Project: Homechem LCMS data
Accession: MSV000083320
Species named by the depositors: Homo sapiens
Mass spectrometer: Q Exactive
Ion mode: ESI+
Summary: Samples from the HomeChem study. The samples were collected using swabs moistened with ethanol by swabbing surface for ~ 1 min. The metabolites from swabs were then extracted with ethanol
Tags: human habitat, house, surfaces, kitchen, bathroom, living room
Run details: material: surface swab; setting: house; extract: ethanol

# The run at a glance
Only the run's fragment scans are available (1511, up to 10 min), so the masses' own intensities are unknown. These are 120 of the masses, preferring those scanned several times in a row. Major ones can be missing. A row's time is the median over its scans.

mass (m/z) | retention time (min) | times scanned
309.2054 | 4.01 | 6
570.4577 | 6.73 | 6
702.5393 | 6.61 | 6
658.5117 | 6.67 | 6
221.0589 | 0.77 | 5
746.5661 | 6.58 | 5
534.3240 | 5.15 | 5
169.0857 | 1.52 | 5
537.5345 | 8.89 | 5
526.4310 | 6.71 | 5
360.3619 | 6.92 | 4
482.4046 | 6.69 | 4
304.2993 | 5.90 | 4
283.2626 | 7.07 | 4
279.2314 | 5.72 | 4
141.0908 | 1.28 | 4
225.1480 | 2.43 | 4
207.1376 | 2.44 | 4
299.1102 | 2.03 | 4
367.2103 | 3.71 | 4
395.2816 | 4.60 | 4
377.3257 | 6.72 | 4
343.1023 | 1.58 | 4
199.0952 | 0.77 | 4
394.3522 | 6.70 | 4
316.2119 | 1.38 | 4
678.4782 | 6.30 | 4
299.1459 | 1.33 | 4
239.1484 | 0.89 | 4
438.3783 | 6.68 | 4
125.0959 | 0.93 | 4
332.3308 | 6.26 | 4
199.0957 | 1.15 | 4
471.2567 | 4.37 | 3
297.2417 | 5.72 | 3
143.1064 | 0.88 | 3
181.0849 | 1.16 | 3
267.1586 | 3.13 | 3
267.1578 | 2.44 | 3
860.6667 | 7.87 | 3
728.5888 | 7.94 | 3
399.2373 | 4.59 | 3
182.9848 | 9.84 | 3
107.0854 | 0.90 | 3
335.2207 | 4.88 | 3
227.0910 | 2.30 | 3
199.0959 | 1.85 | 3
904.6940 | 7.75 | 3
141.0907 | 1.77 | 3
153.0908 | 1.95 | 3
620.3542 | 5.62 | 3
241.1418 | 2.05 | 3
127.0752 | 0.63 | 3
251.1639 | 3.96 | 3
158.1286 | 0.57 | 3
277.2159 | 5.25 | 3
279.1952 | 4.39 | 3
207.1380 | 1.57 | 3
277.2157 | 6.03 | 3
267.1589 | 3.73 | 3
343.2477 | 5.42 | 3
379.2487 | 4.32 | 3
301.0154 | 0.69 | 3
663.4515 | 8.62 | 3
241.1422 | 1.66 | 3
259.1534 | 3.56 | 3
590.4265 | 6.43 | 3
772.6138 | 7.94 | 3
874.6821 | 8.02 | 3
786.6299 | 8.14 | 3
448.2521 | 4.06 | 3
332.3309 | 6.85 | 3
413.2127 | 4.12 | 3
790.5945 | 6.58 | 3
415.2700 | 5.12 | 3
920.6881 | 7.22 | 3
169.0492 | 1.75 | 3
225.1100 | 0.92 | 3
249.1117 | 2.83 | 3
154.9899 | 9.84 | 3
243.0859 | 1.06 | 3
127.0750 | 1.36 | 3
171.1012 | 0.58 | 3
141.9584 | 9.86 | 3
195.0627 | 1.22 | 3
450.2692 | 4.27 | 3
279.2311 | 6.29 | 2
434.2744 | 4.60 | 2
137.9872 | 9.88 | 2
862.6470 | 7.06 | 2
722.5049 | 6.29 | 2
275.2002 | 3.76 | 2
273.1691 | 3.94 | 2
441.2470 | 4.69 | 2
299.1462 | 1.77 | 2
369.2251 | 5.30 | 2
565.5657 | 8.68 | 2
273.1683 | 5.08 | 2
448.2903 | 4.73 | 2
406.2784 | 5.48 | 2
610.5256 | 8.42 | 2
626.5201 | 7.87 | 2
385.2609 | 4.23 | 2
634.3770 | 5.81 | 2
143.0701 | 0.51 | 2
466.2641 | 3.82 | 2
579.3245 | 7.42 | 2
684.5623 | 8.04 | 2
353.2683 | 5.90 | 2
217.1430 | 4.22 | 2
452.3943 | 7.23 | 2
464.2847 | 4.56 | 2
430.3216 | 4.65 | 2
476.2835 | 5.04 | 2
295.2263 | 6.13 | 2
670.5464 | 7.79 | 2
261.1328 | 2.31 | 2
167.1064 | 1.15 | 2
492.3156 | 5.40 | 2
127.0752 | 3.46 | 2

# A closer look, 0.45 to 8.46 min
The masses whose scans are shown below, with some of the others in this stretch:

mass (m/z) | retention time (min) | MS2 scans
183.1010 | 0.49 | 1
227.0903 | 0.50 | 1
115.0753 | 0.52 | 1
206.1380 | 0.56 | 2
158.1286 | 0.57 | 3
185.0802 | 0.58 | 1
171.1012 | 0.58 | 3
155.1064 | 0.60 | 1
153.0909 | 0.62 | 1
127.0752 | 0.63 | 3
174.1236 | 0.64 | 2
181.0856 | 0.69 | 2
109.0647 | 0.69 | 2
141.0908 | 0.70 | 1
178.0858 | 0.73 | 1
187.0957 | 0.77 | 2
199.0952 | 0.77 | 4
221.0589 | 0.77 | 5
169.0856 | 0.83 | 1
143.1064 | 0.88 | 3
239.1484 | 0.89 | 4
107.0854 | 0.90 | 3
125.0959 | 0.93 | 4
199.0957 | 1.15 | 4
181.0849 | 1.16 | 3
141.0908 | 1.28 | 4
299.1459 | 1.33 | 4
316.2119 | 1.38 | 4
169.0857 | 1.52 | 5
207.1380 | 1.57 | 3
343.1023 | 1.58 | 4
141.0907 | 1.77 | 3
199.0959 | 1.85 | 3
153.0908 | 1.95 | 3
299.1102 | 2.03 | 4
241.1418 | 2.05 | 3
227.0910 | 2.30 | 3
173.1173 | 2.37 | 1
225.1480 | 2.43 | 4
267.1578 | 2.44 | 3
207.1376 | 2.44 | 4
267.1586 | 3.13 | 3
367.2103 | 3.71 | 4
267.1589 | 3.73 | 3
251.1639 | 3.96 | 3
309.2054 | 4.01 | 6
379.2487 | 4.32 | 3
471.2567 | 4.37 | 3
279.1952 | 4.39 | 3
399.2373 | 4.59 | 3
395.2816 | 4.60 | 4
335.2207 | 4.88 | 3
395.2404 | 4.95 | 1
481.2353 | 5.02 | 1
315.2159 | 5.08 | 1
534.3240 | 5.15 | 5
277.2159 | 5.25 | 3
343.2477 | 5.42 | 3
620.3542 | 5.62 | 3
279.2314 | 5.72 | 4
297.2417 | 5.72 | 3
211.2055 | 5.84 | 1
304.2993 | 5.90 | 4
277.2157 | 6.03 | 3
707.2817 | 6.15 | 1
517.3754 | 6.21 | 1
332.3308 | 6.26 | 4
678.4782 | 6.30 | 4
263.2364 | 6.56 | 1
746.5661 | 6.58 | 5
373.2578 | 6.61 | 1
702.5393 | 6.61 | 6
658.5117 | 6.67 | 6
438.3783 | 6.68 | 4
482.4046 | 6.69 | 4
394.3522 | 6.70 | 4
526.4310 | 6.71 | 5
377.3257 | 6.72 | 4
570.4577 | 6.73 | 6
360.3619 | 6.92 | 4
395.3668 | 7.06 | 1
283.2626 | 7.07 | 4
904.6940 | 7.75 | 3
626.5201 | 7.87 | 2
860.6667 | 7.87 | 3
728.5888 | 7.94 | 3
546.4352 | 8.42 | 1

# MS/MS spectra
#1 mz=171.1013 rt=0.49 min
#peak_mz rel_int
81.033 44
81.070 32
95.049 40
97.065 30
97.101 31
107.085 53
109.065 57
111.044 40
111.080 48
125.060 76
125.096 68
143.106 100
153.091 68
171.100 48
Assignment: Ion formula C9H15O3+; adduct and structure open. Confidence 0.99.
Peak assignments:
  171.100: precursor
  153.091: C9H13O2+ (loss of H2O)
  143.106: C8H15O2+ (loss of CO)
  125.060: C7H9O2+ (loss of C2H6O)
  111.080: C7H11O+ (loss of C2H4O2)
  111.044: C6H7O2+ (loss of C3H8O)
  109.065: C7H9O+ (loss of C2H6O2)
  107.085: C8H11+ (loss of CH2O2 + H2O)
  97.101: C7H13+ (loss of C2H2O3)
  97.065: C6H9O+ (loss of C3H6O2)
  95.049: C6H7O+ (loss of C3H8O2)
  81.070: C6H9+ (loss of C3H6O3)
  81.033: C5H5O+ (loss of C4H10O2)

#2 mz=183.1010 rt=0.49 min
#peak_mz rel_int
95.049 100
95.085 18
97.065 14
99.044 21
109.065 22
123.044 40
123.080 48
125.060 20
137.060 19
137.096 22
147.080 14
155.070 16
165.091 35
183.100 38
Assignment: C10H15O3+; most likely C10H14O3 as [M+H]+. No structure assigned. Confidence 0.84.
Peak assignments:
  183.100: precursor
  165.091: C10H13O2+ (loss of H2O)
  155.070: C8H11O3+ (loss of C2H4)
  147.080: C10H11O+ (loss of 2 H2O)
  137.096: C9H13O+ (loss of CH2O2)
  137.060: C8H9O2+ (loss of C2H6O)
  125.060: C7H9O2+ (loss of C3H6O)
  123.080: C8H11O+ (loss of C2H4O2)
  123.044: C7H7O2+ (loss of C3H8O)
  109.065: C7H9O+ (loss of C3H6O2)
  99.044: C5H7O2+ (loss of C5H8O)
  97.065: C6H9O+ (loss of C4H6O2)
  95.085: C7H11+ (loss of C3H4O3)
  95.049: C6H7O+ (loss of C4H8O2)

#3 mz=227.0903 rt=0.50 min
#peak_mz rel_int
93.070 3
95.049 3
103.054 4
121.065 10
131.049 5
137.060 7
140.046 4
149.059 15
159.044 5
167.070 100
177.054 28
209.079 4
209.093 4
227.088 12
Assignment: C11H15O5+; most likely C11H14O5 as [M+H]+. No structure assigned. Confidence 0.96.
Peak assignments:
  177.054: C10H9O3+
  167.070: C9H11O3+ (loss of C2H4O2)
  159.044: C10H7O2+
  149.059: C9H9O2+ (loss of C2H6O3)
  137.060: C8H9O2+ (loss of C3H6O3)
  131.049: C9H7O+
  121.065: C8H9O+ (loss of C3H6O4)

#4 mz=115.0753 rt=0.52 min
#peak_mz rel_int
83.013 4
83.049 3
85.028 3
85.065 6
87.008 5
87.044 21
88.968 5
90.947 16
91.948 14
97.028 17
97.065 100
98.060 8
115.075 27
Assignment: C6H11O2+; most likely C6H10O2 as [M+H]+. No structure assigned. Confidence 0.97.
Peak assignments:
  115.075: precursor
  97.065: C6H9O+ (loss of H2O)
  87.044: C4H7O2+ (loss of C2H4)
  85.065: C5H9O+ (loss of CH2O)
Candidates for C6H10O2 [M+H]+, with the chance of each:
  3-hexenoic acid, CCC=CCC(=O)O, p=7%
  Adipaldehyde, O=CCCCCC=O, p=6%
  4-methyl-2-oxopentanal, CC(C)CC(=O)C=O, p=5%
  2,3-hexanedione, CCCC(=O)C(C)=O, p=5%
  Hexane-2,5-dione, CC(=O)CCC(C)=O, p=4%
  not listed, p=73%

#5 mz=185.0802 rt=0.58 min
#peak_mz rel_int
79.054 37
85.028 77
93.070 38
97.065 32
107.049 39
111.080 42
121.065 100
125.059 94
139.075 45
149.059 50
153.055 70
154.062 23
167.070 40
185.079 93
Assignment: Best ion formula, uncertain: C9H13O4+. Confidence 0.73.
Peak assignments:
  185.079: precursor
  167.070: C9H11O3+ (loss of H2O)
  154.062: C8H10O3+•
  153.055: C8H9O3+ (loss of CH4O)
  149.059: C9H9O2+ (loss of 2 H2O)
  139.075: C8H11O2+ (loss of CH2O2)
  125.059: C7H9O2+ (loss of C2H4O2)
  121.065: C8H9O+ (loss of CH2O2 + H2O)
  111.080: C7H11O+ (loss of C2H2O3)
  107.049: C7H7O+ (loss of C2H6O3)
  97.065: C6H9O+ (loss of C3H4O3)
  93.070: C7H9+ (loss of C2H4O4)
  85.028: C4H5O2+ (loss of C5H8O2)
  79.054: C6H7+ (loss of C3H6O4)

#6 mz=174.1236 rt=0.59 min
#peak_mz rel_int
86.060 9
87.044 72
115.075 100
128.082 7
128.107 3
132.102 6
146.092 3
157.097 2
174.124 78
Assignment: C7H16N3O2+; most likely C7H15N3O2 as [M+H]+. No structure assigned. Confidence 0.99. Likely class: Carboxylic acids and derivatives.
Peak assignments:
  174.124: precursor
  132.102: C6H14NO2+ (loss of CH2N2)
  128.082: C5H10N3O+ (loss of C2H6O)
  115.075: C6H11O2+ (loss of CH5N3)
  87.044: C4H7O2+ (loss of C3H9N3)
  86.060: C4H8NO+ (loss of C3H8N2O)
Candidates for C7H15N3O2 [M+H]+, with the chance of each:
  ethyl 4-(diaminomethylideneamino)butanoate, CCOC(=O)CCCNC(=N)N (in silico), p=17%
  not listed, p=83%

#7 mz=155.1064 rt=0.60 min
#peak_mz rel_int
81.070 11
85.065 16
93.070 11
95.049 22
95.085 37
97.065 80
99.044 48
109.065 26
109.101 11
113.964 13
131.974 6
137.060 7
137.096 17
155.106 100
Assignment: C9H15O2+; most likely C9H14O2 as [M+H]+. No structure assigned. Confidence 0.85.
Peak assignments:
  155.106: precursor
  137.096: C9H13O+ (loss of H2O)
  109.101: C8H13+ (loss of CH2O2)
  109.065: C7H9O+ (loss of C2H6O)
  99.044: C5H7O2+ (loss of C4H8)
  97.065: C6H9O+ (loss of C3H6O)
  95.085: C7H11+ (loss of C2H4O2)
  95.049: C6H7O+ (loss of C3H8O)
  93.070: C7H9+ (loss of C2H6O2)
  85.065: C5H9O+ (loss of C4H6O)
  81.070: C6H9+ (loss of C3H6O2)

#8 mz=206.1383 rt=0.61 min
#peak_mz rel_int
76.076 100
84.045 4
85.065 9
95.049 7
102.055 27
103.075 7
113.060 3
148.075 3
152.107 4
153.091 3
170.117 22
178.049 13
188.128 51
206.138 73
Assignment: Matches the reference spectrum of Dexpanthenol. Formula C9H19NO4, ion [M+H]+, structure CC(C)(CO)C(O)C(=O)NCCCO. Belongs to Fatty Acyls.
Peak assignments:
  206.138: precursor
  188.128: C9H18NO3+ (loss of H2O)
  170.117: C9H16NO2+ (loss of 2 H2O)
  152.107: C9H14NO+ (loss of 3 H2O)
  113.060: C6H9O2+
  103.075: C5H11O2+ from *C(O)C(C)(C)CO
  102.055: C4H8NO2+ from *C(=O)NCCCO
  95.049: C6H7O+
  85.065: C5H9O+ (loss of C4H11NO3)
  84.045: C4H6NO+
  76.076: C3H10NO+ (loss of C6H10O3)

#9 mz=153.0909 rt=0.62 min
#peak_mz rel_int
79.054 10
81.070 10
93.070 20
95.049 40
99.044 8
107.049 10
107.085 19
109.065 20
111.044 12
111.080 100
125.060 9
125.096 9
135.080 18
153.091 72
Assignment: Ion formula C9H13O2+; adduct and structure open. Confidence 1.00.
Peak assignments:
  153.091: precursor
  125.060: C7H9O2+ (loss of C2H4)
  111.080: C7H11O+ (loss of C2H2O)
  111.044: C6H7O2+ (loss of C3H6)
  109.065: C7H9O+ (loss of C2H4O)
  107.085: C8H11+ (loss of CH2O2)
  107.049: C7H7O+ (loss of C2H6O)
  99.044: C5H7O2+ (loss of C4H6)
  95.049: C6H7O+ (loss of C3H6O)
  93.070: C7H9+ (loss of C2H4O2)
  81.070: C6H9+ (loss of C3H4O2)
  79.054: C6H7+ (loss of C3H6O2)

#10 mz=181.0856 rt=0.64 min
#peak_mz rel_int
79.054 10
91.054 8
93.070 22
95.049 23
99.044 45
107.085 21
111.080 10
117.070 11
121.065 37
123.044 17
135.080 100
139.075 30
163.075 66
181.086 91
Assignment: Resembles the [M+H-H2O]+ spectrum of 3,4-dihydroxyphenylglycol (OCC(O)c1ccc(O)c(O)c1, m/z 153.0546); the precursor differs by +C2H4. Ion formula C10H13O3+. Treat the relationship as a lead only.
Peak assignments:
  181.086: precursor
  163.075: C10H11O2+ (loss of H2O)
  139.075: C8H11O2+ (loss of C2H2O)
  123.044: C7H7O2+ (loss of C3H6O)
  121.065: C8H9O+ (loss of C2H4O2)
  111.080: C7H11O+ (loss of C3H2O2)
  107.085: C8H11+ (loss of C2H2O3)
  95.049: C6H7O+ (loss of C4H6O2)
  93.070: C7H9+ (loss of C3H4O3)
  79.054: C6H7+ (loss of C4H6O3)

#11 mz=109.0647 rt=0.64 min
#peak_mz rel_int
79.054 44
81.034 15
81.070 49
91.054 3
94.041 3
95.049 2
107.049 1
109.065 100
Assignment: Ion formula C7H9O+; adduct and structure open. Confidence 1.00.
Peak assignments:
  109.065: precursor
  95.049: C6H7O+ (loss of CH2)
  91.054: C7H7+ (loss of H2O)
  81.070: C6H9+ (loss of CO)
  81.034: C5H5O+ (loss of C2H4)
  79.054: C6H7+ (loss of CH2O)

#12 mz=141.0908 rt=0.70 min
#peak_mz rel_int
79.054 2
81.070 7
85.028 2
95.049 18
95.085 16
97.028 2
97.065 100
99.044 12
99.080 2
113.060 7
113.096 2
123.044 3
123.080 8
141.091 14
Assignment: Ion formula C8H13O2+; adduct and structure open. Confidence 1.00.
Peak assignments:
  141.091: precursor
  123.080: C8H11O+ (loss of H2O)
  113.060: C6H9O2+ (loss of C2H4)
  99.044: C5H7O2+ (loss of C3H6)
  97.065: C6H9O+ (loss of C2H4O)
  95.085: C7H11+ (loss of CH2O2)
  95.049: C6H7O+ (loss of C2H6O)
  81.070: C6H9+ (loss of C2H4O2)

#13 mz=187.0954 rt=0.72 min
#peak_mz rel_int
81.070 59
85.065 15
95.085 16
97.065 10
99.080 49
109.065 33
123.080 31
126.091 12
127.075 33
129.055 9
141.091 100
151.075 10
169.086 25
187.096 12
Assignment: C9H15O4+; most likely C9H14O4 as [M+H]+. No structure assigned. Confidence 0.96.
Peak assignments:
  187.096: precursor
  169.086: C9H13O3+ (loss of H2O)
  151.075: C9H11O2+ (loss of 2 H2O)
  141.091: C8H13O2+ (loss of CH2O2)
  129.055: C6H9O3+ (loss of C3H6O)
  127.075: C7H11O2+ (loss of C2H4O2)
  123.080: C8H11O+ (loss of CH2O2 + H2O)
  109.065: C7H9O+ (loss of C2H6O3)
  99.080: C6H11O+ (loss of C3H4O3)
  97.065: C6H9O+ (loss of C3H6O3)
  95.085: C7H11+ (loss of C2H4O4)
  85.065: C5H9O+ (loss of C4H6O3)
  81.070: C6H9+ (loss of C3H6O4)

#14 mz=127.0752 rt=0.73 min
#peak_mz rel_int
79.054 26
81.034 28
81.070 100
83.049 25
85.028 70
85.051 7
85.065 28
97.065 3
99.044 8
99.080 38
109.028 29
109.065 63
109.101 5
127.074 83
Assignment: Ion formula C7H11O2+; adduct and structure open. Confidence 1.00.
Peak assignments:
  127.074: precursor
  109.065: C7H9O+ (loss of H2O)
  99.080: C6H11O+ (loss of CO)
  99.044: C5H7O2+ (loss of C2H4)
  85.065: C5H9O+ (loss of C2H2O)
  85.028: C4H5O2+ (loss of C3H6)
  83.049: C5H7O+ (loss of C2H4O)
  81.070: C6H9+ (loss of CH2O2)
  81.034: C5H5O+ (loss of C2H6O)
  79.054: C6H7+ (loss of CH4O2)

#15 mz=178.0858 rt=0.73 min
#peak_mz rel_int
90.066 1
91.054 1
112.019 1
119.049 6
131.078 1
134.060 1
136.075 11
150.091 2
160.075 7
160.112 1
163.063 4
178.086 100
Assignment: C10H12NO2+; most likely C10H11NO2 as [M+H]+. No structure assigned. Confidence 0.90.
Peak assignments:
  178.086: precursor
  163.063: C9H9NO2+•
  160.075: C10H10NO+ (loss of H2O)
  150.091: C9H12NO+ (loss of CO)
  136.075: C8H10NO+ (loss of C2H2O)
  134.060: C8H8NO+ (loss of C2H4O)
  119.049: C8H7O+ (loss of C2H5NO)
  91.054: C7H7+ (loss of C3H5NO2)
Candidates for C10H11NO2 [M+H]+, with the chance of each:
  5-Hydroxytryptophol, OCCc1c[nH]c2ccc(O)cc12, p=14%
  not listed, p=86%

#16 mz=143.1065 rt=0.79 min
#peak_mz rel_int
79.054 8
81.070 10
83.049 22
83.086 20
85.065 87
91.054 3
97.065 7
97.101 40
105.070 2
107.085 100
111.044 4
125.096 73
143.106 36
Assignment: C8H15O2+; most likely C8H14O2 as [M+H]+. No structure assigned. Confidence 0.80.
Peak assignments:
  143.106: precursor
  107.085: C8H11+ (loss of 2 H2O)
  97.101: C7H13+ (loss of CH2O2)
  97.065: C6H9O+ (loss of C2H6O)
  85.065: C5H9O+ (loss of C3H6O)
  83.086: C6H11+ (loss of C2H4O2)
  83.049: C5H7O+ (loss of C3H8O)
  81.070: C6H9+ (loss of C2H6O2)
  79.054: C6H7+

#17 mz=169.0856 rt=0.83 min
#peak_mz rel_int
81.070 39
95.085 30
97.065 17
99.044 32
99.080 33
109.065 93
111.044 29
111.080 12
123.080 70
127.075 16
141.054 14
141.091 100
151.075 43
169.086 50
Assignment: Appears at about the same time as scan 13, and together they fit one molecule, C9H14O4, as [M+H]+ there and [M+H-H2O]+ here. The ion is then C9H13O3+.
Peak assignments:
  169.086: precursor
  151.075: C9H11O2+ (loss of H2O)
  141.091: C8H13O2+ (loss of CO)
  141.054: C7H9O3+ (loss of C2H4)
  127.075: C7H11O2+ (loss of C2H2O)
  123.080: C8H11O+ (loss of CH2O2)
  111.080: C7H11O+ (loss of C2H2O2)
  111.044: C6H7O2+ (loss of C3H6O)
  109.065: C7H9O+ (loss of C2H4O2)
  99.080: C6H11O+ (loss of C3H2O2)
  99.044: C5H7O2+ (loss of C4H6O)
  97.065: C6H9O+ (loss of C3H4O2)
  95.085: C7H11+ (loss of C2H2O3)
  81.070: C6H9+ (loss of C3H4O3)

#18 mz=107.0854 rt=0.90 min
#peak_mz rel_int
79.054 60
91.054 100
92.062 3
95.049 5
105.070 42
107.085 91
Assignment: Appears at about the same time as scan 16, and the two masses fit one molecule, C8H14O2, as [M+H]+ there and [M+H-2H2O]+ here. That would make the ion C8H11+.
Peak assignments:
  107.085: precursor
  91.054: C7H7+ (loss of CH4)
  79.054: C6H7+ (loss of C2H4)

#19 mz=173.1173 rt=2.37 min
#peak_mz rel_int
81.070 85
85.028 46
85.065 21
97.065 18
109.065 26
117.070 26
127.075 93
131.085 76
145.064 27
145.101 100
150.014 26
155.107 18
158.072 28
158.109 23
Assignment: C9H17O3+; most likely C9H16O3 as [M+H]+. No structure assigned. Confidence 0.87.
Peak assignments:
  155.107: C9H15O2+ (loss of H2O)
  127.075: C7H11O2+ (loss of C2H6O)
  109.065: C7H9O+
  97.065: C6H9O+ (loss of C3H8O2)
  85.065: C5H9O+ (loss of C4H8O2)
  85.028: C4H5O2+ (loss of C5H12O)
  81.070: C6H9+ (loss of C3H8O3)

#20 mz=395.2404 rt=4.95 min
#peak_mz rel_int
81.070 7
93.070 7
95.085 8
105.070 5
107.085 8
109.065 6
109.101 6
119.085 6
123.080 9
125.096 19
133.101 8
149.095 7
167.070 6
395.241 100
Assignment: C22H35O6+ fits the precursor's mass; [M+H]+ of C22H34O6. Structure not assigned.
Peak assignments:
  395.241: precursor
  167.070: C9H11O3+
  149.095: C10H13O+
  133.101: C10H13+
  123.080: C8H11O+
  119.085: C9H11+
  109.101: C8H13+
  109.065: C7H9O+
  107.085: C8H11+
  105.070: C8H9+
  95.085: C7H11+
  93.070: C7H9+
  81.070: C6H9+

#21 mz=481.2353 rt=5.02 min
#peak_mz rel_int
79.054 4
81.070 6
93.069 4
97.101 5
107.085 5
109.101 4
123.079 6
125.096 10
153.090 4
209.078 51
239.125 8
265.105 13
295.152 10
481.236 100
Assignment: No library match. No confident formula. Small ions: 109.101 C8H13+, 107.085 C8H11+, 97.101 C7H13+, 93.069 C7H9+, 81.070 C6H9+, 79.054 C6H7+.

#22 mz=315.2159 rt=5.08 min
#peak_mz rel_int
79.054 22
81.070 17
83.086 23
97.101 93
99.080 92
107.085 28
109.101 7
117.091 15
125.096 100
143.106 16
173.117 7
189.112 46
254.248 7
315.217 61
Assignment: Best ion formula, uncertain: C17H31O5+. Confidence 0.62.
Peak assignments:
  315.217: precursor
  189.112: C9H17O4+ (loss of C8H14O)
  173.117: C9H17O3+ (loss of C8H14O2)
  143.106: C8H15O2+ (loss of C9H16O3)
  117.091: C6H13O2+ (loss of C11H18O3)
  109.101: C8H13+
  107.085: C8H11+
  99.080: C6H11O+
  97.101: C7H13+
  83.086: C6H11+
  81.070: C6H9+
  79.054: C6H7+

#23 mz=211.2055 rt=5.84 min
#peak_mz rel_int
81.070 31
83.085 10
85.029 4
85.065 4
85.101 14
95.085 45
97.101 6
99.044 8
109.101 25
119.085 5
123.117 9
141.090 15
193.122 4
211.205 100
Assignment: Ion formula C14H27O+; adduct and structure open. Confidence 0.97.
Peak assignments:
  211.205: precursor
  123.117: C9H15+ (loss of C5H12O)
  109.101: C8H13+ (loss of C6H14O)
  97.101: C7H13+ (loss of C7H14O)
  95.085: C7H11+ (loss of C7H16O)
  85.101: C6H13+ (loss of C8H14O)
  85.065: C5H9O+ (loss of C9H18)
  83.085: C6H11+ (loss of C8H16O)
  81.070: C6H9+ (loss of C8H18O)

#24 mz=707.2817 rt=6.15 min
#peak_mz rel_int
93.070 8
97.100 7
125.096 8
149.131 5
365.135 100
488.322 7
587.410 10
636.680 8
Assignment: Best ion formula, uncertain: C40H44NaO10+. This scan alone may not settle the call. Confidence 0.88.
Peak assignments:
  365.135: C20H22NaO5+
  149.131: C11H17+
  97.100: C7H13+
  93.070: C7H9+

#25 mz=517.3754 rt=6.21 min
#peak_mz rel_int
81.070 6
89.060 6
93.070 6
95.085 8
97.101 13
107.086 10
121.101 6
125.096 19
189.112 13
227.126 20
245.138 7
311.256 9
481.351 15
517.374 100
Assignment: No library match. No confident formula. Small ions: 121.101 C9H13+, 107.086 C8H11+, 97.101 C7H13+, 95.085 C7H11+, 93.070 C7H9+, 89.060 C4H9O2+, 81.070 C6H9+. Possible markers: 89.060 (polyethylene glycol unit).

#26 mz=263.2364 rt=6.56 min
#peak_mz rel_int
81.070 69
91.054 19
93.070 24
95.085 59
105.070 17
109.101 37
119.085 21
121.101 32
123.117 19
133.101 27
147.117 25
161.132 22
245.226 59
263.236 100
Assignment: Ion formula C18H31O+; adduct and structure open. Confidence 1.00. Likely class: Fatty Acyls.
Peak assignments:
  263.236: precursor
  245.226: C18H29+ (loss of H2O)
  161.132: C12H17+ (loss of C6H14O)
  147.117: C11H15+ (loss of C7H16O)
  133.101: C10H13+ (loss of C8H18O)
  123.117: C9H15+ (loss of C9H16O)
  121.101: C9H13+ (loss of C9H18O)
  119.085: C9H11+ (loss of C9H20O)
  109.101: C8H13+ (loss of C10H18O)
  105.070: C8H9+ (loss of C10H22O)
  95.085: C7H11+ (loss of C11H20O)
  93.070: C7H9+ (loss of C11H22O)
  91.054: C7H7+ (loss of C11H24O)
  81.070: C6H9+ (loss of C12H22O)

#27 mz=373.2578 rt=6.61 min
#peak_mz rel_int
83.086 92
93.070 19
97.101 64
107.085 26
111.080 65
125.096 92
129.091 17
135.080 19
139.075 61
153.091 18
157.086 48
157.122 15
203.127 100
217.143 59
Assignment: C20H37O6+; most likely C20H36O6 as [M+H]+. No structure assigned. Confidence 0.82. Likely class: Fatty Acyls.
Peak assignments:
  217.143: C11H21O4+ (loss of C9H16O2)
  203.127: C10H19O4+ (loss of C10H18O2)
  157.122: C9H17O2+
  157.086: C8H13O3+
  153.091: C9H13O2+
  139.075: C8H11O2+
  129.091: C7H13O2+
  111.080: C7H11O+
  107.085: C8H11+
  97.101: C7H13+
  93.070: C7H9+
  83.086: C6H11+

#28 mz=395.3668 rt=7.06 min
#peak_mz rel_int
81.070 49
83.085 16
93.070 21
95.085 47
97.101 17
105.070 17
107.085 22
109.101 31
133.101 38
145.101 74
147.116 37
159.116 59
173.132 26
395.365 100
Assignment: Ion formula C29H47+; adduct and structure open. Confidence 0.99. Likely class: Steroids and steroid derivatives.
Peak assignments:
  395.365: precursor
  173.132: C13H17+
  159.116: C12H15+
  147.116: C11H15+
  145.101: C11H13+
  133.101: C10H13+
  109.101: C8H13+
  107.085: C8H11+
  105.070: C8H9+
  97.101: C7H13+
  95.085: C7H11+
  93.070: C7H9+
  83.085: C6H11+
  81.070: C6H9+

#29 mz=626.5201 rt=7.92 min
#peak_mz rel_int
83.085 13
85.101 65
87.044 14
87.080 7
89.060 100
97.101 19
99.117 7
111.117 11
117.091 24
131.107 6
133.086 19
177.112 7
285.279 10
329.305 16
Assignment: C33H72NO9+; most likely C33H68O9 as [M+NH4]+. No structure assigned. Confidence 0.99. Likely class: Organooxygen compounds.
Peak assignments:
  329.305: C20H41O3+
  285.279: C18H37O2+
  131.107: C7H15O2+
  117.091: C6H13O2+
  111.117: C8H15+
  99.117: C7H15+
  97.101: C7H13+
  87.080: C5H11O+
  87.044: C4H7O2+
  85.101: C6H13+
  83.085: C6H11+

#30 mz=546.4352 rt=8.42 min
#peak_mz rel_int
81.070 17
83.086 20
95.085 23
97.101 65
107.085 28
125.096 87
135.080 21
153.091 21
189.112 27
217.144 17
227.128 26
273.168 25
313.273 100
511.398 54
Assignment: Ion formula C30H60NO7+; adduct and structure open. Confidence 1.00. Likely class: Glycerolipids.
Peak assignments:
  511.398: C30H55O6+ (loss of H2O + NH3)
  313.273: C19H37O3+
  273.168: C14H25O5+
  227.128: C12H19O4+
  217.144: C11H21O4+
  189.112: C9H17O4+
  153.091: C9H13O2+
  107.085: C8H11+
  97.101: C7H13+
  95.085: C7H11+
  83.086: C6H11+
  81.070: C6H9+

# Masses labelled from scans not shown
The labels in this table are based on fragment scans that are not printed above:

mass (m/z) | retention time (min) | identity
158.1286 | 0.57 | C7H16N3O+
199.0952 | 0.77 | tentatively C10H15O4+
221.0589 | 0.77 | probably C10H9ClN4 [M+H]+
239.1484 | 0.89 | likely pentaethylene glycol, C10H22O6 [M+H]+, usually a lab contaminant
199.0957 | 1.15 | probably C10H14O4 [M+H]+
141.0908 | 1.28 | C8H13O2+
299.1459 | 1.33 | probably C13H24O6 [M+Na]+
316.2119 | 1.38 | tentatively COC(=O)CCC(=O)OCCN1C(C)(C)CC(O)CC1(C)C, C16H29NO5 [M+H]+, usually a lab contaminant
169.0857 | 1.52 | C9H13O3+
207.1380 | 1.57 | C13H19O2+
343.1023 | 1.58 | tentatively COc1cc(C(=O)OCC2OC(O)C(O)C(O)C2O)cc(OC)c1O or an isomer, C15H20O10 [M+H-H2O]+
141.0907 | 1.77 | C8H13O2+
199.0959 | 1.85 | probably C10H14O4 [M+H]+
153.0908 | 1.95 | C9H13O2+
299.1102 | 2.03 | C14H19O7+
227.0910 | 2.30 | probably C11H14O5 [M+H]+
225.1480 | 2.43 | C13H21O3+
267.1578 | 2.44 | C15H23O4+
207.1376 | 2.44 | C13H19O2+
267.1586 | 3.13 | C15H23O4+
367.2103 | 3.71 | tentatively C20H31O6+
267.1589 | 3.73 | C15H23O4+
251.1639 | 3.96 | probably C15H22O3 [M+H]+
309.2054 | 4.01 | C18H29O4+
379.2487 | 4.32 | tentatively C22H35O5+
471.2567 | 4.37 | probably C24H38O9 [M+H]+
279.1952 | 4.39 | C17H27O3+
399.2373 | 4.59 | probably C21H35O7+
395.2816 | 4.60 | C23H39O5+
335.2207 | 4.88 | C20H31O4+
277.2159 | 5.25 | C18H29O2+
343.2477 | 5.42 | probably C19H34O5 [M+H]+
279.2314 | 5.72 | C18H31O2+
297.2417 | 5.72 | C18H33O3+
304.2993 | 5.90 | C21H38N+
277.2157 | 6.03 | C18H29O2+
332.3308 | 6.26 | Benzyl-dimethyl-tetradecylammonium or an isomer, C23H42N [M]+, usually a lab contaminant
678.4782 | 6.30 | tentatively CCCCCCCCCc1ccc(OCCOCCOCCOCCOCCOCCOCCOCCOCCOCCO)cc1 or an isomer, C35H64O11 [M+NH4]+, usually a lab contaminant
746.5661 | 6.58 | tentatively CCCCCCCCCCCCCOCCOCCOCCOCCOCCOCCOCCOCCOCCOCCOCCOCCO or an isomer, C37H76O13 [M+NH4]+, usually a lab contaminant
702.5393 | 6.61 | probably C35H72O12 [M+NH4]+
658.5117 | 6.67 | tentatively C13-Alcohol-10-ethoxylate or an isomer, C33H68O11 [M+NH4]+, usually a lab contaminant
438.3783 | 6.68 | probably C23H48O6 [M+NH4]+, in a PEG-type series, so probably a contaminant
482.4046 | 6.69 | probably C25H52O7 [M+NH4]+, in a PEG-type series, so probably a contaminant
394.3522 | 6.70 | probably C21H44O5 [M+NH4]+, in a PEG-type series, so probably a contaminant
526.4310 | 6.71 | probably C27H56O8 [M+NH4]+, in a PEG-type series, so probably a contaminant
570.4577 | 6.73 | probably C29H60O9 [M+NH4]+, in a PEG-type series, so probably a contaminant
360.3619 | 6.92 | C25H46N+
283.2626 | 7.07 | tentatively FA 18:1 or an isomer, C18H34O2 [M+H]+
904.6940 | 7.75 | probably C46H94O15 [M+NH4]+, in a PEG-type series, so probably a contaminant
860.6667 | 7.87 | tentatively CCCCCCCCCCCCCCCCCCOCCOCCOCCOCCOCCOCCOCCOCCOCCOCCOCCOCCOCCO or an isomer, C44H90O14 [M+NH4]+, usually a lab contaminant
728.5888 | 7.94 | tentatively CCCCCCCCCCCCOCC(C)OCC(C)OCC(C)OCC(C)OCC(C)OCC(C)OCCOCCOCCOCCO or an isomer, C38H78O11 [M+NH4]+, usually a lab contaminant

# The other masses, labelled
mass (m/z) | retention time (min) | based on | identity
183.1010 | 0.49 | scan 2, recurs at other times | probably C10H14O3 [M+H]+ (perhaps background, or a peak's tail)
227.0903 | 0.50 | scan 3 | probably C11H14O5 [M+H]+
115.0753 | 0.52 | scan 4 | probably C6H10O2 [M+H]+
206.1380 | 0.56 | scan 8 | putatively Dexpanthenol, C9H19NO4 [M+H]+
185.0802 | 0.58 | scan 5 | tentatively C9H13O4+
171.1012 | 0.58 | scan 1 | C9H15O3+
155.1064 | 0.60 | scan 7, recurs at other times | probably C9H14O2 [M+H]+ (perhaps background, or a peak's tail)
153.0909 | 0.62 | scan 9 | C9H13O2+
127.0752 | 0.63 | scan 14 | C7H11O2+
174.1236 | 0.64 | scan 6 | probably C7H15N3O2 [M+H]+
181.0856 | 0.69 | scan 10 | C10H13O3+
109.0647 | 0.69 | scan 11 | C7H9O+
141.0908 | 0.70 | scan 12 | C8H13O2+
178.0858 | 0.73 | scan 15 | probably C10H11NO2 [M+H]+
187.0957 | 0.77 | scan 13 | probably C9H14O4 [M+H]+
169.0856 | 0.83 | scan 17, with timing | probably [M+H-H2O]+ of the molecule that gives 187.0957 (C9H14O4)
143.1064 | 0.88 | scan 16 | probably C8H14O2 [M+H]+
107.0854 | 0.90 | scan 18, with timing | probably [M+H-2H2O]+ of the molecule that gives 143.1064 (C8H14O2)
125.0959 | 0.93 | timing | probably [M+H-H2O]+ of the molecule that gives 143.1064 (C8H14O2)
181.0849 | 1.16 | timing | probably [M+H-H2O]+ of the molecule that gives 199.0957 (C10H14O4)
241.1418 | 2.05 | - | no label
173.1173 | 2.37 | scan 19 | probably C9H16O3 [M+H]+
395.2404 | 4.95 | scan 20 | probably C22H34O6 [M+H]+
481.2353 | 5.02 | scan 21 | no label
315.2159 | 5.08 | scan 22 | tentatively C17H31O5+
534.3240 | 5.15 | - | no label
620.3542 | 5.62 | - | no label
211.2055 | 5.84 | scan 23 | C14H27O+
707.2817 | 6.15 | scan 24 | tentatively C40H44NaO10+
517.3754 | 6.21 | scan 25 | no label
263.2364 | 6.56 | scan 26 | C18H31O+
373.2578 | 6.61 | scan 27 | probably C20H36O6 [M+H]+
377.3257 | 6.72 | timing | probably [M+H]+ of the molecule that gives 394.3522 (C21H44O5), in a PEG-type series, so probably a contaminant
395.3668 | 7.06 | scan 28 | C29H47+
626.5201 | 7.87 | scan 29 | probably C33H68O9 [M+NH4]+, in a PEG-type series, so probably a contaminant
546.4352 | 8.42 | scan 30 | C30H60NO7+

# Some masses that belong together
- At 0.77 min, 2 masses probably come from one molecule, C9H14O4: 187.0957 [M+H]+ and 169.0856 [M+H-H2O]+.
- At 0.88 min, 3 masses probably come from one molecule, C8H14O2: 143.1064 [M+H]+, 125.0959 [M+H-H2O]+ and 107.0854 [M+H-2H2O]+.
- At 1.15 min, 2 masses probably come from one molecule, C10H14O4: 199.0957 [M+H]+ and 181.0849 [M+H-H2O]+.
- At 6.70 min, 2 masses probably come from one molecule, C21H44O5, in a PEG-type series, so probably a contaminant: 394.3522 [M+NH4]+ and 377.3257 [M+H]+.